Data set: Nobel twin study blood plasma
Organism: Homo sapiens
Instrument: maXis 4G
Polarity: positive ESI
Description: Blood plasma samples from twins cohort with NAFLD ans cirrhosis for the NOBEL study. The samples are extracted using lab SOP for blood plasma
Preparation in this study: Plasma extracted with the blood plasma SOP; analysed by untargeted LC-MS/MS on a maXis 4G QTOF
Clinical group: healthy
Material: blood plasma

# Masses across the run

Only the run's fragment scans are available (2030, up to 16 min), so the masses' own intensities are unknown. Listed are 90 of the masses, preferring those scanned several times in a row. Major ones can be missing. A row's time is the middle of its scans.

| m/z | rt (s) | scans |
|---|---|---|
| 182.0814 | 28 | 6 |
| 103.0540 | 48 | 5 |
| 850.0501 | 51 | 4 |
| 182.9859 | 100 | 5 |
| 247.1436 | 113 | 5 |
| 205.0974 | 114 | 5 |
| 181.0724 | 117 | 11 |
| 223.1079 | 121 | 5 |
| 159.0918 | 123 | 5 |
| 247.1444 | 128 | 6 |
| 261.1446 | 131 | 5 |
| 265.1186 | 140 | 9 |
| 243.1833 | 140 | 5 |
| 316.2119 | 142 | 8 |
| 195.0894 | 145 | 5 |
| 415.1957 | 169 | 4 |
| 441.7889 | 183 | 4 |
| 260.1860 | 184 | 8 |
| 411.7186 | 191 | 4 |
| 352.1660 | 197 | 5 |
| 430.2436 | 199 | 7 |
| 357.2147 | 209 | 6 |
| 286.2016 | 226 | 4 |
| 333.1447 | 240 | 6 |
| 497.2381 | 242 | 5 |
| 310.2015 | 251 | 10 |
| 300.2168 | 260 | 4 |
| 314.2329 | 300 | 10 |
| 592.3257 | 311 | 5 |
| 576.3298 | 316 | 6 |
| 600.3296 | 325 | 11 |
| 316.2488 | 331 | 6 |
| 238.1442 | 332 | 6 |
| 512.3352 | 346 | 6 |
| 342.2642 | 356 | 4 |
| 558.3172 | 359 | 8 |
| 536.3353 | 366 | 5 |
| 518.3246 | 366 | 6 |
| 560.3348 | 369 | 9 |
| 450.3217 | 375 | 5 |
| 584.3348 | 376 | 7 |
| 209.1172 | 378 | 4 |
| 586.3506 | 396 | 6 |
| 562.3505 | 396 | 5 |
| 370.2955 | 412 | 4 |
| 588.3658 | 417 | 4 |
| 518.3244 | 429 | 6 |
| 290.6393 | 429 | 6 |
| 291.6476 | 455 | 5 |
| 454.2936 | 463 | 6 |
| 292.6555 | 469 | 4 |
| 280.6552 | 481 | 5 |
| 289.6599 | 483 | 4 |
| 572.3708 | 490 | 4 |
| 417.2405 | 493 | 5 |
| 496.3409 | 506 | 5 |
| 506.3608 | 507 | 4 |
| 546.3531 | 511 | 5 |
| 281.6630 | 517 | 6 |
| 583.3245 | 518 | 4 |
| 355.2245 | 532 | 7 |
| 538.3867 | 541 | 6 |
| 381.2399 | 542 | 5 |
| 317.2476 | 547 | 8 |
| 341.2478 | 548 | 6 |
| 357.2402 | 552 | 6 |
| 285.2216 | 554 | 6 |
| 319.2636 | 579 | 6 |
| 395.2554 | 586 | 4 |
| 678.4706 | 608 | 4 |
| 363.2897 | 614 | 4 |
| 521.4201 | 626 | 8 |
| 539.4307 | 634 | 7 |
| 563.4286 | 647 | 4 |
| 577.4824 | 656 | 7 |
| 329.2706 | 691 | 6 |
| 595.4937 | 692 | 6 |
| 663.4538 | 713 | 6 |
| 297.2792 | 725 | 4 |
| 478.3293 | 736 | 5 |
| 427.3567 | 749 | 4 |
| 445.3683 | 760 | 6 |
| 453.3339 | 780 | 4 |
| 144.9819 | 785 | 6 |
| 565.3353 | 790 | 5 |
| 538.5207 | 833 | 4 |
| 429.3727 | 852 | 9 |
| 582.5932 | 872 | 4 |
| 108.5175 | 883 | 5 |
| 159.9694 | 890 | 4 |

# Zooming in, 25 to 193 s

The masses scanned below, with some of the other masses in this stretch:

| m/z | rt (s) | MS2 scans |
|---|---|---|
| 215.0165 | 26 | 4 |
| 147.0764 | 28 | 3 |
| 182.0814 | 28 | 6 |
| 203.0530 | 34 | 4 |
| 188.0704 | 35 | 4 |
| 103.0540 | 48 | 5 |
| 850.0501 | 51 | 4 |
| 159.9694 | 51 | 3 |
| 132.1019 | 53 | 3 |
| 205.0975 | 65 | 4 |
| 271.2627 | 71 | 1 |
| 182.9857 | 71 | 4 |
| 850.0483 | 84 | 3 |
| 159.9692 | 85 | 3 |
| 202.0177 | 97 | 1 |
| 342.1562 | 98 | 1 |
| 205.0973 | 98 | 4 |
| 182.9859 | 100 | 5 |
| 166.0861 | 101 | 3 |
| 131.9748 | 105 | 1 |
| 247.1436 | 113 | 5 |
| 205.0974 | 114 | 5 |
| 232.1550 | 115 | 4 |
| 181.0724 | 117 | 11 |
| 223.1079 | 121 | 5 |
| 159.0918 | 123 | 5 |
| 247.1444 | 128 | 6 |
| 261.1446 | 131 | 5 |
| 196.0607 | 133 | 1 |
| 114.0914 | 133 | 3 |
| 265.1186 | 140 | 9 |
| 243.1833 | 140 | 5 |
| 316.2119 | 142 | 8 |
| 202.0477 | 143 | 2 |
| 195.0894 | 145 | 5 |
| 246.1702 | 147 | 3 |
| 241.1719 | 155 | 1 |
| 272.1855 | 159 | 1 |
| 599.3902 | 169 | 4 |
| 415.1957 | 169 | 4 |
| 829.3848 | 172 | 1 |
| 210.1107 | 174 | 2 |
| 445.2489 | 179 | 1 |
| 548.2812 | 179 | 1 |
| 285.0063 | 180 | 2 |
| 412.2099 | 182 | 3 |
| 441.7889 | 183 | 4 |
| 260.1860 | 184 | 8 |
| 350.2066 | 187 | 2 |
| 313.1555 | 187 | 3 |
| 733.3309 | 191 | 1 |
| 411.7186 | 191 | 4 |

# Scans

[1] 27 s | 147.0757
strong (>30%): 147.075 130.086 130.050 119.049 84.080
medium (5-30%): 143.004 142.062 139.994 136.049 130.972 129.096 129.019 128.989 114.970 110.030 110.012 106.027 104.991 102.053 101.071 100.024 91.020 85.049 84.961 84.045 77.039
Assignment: Mass differences fit NH3 to 130.050, CH3NO to 102.053, CH2O2 to 101.071. By mass alone: 130.050 C5H8NO3+, 101.071 C4H9N2O+, 84.080 C5H10N+, 84.045 C4H6NO+. No formula scored well. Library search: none.

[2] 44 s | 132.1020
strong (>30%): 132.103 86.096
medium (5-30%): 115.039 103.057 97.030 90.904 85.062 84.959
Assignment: Mass differences fit CH2O2 to 86.096. [M+H]+ of C6H13NO2; a weak lead is Leucine, CC(C)CC(N)C(=O)O or something close to it. Estimated probability 0.59. Class: Carboxylic acids and derivatives.

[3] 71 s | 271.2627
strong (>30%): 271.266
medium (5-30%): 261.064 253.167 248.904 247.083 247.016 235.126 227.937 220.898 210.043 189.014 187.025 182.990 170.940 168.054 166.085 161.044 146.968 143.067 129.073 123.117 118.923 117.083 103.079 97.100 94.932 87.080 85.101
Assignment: By mass alone: 87.080 C5H11O+, 85.101 C6H13+. No formula scored well. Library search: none.

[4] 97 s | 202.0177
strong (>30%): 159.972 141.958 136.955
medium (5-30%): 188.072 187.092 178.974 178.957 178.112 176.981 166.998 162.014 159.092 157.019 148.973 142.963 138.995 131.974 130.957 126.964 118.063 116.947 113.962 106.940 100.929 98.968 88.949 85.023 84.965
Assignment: Likely inorganic or metal-containing ion. Estimated probability 0.65.

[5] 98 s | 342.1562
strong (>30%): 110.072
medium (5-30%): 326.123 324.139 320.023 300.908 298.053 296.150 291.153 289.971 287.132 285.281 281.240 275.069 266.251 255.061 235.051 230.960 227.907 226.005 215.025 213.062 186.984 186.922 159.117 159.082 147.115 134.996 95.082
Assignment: No formula scored well. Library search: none.

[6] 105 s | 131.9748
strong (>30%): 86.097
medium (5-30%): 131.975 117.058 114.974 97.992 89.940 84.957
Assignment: Likely inorganic or metal-containing ion. This scan alone may not settle the call. Estimated probability 0.52.

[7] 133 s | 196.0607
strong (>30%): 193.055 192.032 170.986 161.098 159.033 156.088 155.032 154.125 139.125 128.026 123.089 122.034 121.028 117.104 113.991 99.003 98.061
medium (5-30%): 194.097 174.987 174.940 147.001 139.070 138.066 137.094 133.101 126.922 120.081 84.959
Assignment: Mass differences fit C2H5NO2 to 121.028. Ion formula probably C9H10NO4+.

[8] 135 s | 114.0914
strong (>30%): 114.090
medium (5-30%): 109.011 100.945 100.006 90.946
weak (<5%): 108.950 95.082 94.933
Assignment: Composition C6H12NO+; not identified further.

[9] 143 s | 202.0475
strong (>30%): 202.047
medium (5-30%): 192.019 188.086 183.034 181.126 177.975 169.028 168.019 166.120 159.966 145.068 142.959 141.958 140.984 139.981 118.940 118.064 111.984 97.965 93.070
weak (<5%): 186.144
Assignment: Composition C9H9NNaO3+; not identified further. Another ion of the same compound would help confirm this.

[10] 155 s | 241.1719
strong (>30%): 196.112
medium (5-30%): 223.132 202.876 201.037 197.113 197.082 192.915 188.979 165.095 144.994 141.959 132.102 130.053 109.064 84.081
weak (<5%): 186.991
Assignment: By mass alone: 84.081 C5H10N+. No formula scored well. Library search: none.

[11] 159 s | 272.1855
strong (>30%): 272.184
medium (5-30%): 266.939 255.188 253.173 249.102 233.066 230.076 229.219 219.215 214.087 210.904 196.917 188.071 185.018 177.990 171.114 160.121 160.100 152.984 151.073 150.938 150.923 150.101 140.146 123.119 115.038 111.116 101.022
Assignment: Ion formula probably C14H26NO4+. This scan alone may not settle the call.

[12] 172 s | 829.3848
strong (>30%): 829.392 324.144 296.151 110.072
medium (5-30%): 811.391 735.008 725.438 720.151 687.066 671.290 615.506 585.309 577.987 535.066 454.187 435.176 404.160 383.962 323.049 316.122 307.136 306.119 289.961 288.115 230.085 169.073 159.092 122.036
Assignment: By mass alone: 159.092 C10H11N2+, 110.072 C5H8N3+. No formula scored well. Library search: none.

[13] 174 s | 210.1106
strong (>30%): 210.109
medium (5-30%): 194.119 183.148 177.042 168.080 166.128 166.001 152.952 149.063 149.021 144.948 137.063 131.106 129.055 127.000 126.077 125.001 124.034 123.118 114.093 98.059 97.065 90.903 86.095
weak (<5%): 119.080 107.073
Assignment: Ion formula probably C9H17NNaO3+. Another ion of the same compound would help confirm this.

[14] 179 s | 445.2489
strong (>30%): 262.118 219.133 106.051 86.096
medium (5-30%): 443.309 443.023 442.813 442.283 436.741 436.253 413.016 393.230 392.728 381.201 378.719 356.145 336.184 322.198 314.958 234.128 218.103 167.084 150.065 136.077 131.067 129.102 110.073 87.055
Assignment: Ion formula probably C28H33N2O3+. This scan alone may not settle the call. Some main peaks are unassigned, so the spectrum may be mixed.

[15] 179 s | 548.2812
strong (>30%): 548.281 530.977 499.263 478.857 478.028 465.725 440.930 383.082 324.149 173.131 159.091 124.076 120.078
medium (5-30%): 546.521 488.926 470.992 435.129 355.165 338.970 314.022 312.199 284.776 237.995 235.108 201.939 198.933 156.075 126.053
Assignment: By mass alone: 159.091 C10H11N2+. No formula scored well. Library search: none.

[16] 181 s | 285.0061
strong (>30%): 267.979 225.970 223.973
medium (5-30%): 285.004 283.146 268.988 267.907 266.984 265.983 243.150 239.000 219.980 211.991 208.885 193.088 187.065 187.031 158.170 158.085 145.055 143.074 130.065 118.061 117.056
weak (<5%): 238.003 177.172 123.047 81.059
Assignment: Mass differences fit NH3 to 267.979. No formula scored well. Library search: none.

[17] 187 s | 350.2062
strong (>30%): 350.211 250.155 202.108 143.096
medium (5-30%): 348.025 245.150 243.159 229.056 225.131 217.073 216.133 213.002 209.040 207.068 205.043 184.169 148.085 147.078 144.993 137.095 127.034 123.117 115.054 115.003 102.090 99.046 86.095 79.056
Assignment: By mass alone: 123.117 C9H15+, 115.054 C9H7+. No formula scored well. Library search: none.

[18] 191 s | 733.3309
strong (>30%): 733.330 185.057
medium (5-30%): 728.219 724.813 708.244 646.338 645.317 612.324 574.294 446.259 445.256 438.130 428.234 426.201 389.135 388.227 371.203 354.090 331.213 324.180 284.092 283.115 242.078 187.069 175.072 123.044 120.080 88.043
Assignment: By mass alone: 123.044 C7H7O2+. No formula scored well. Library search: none.

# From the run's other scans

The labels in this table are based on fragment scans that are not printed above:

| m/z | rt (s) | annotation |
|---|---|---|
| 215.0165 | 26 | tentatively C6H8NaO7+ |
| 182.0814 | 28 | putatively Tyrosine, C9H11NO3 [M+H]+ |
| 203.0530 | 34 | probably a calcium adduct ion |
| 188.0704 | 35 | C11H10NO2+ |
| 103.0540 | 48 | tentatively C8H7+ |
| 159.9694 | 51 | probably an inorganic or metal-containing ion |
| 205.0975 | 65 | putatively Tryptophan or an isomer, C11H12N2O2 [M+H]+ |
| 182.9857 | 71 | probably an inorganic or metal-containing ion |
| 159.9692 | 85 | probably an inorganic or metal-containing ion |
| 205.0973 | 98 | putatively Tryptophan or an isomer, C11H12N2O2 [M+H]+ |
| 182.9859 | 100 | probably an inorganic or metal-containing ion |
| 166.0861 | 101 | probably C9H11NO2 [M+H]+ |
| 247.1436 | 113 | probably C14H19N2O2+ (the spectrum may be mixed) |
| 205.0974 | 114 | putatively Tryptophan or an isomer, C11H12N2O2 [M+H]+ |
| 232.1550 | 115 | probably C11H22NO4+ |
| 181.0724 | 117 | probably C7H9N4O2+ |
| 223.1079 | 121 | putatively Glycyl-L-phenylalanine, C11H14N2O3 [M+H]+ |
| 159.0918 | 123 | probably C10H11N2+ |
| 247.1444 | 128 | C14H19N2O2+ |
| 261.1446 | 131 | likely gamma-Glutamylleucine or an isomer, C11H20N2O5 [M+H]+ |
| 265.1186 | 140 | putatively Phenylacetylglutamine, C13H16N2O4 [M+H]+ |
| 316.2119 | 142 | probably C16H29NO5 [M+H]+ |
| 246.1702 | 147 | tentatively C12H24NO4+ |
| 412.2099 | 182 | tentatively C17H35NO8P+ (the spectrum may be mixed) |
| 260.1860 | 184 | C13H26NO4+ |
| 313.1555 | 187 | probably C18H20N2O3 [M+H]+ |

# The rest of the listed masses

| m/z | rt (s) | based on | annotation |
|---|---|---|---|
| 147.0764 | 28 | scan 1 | not assigned |
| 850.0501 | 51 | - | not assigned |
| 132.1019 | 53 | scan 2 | tentatively Leucine or an isomer, C6H13NO2 [M+H]+ |
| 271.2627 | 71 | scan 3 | not assigned |
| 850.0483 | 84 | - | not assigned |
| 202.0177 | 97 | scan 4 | probably an inorganic or metal-containing ion |
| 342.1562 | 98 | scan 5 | not assigned |
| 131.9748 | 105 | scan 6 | probably an inorganic or metal-containing ion |
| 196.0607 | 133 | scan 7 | tentatively C9H10NO4+ |
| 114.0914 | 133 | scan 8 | probably C6H12NO+ |
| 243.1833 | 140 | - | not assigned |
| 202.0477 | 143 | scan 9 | probably C9H9NNaO3+ |
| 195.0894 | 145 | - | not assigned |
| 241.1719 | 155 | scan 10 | not assigned |
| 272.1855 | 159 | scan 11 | tentatively C14H26NO4+ |
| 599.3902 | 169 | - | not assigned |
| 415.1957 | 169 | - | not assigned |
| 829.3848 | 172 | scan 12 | not assigned |
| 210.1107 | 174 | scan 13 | tentatively C9H17NNaO3+ |
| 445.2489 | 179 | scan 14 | tentatively C28H33N2O3+ (the spectrum may be mixed) |
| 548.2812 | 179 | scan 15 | not assigned |
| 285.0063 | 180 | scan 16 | not assigned |
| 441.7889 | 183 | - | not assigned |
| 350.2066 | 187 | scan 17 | not assigned |
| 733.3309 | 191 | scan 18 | not assigned |
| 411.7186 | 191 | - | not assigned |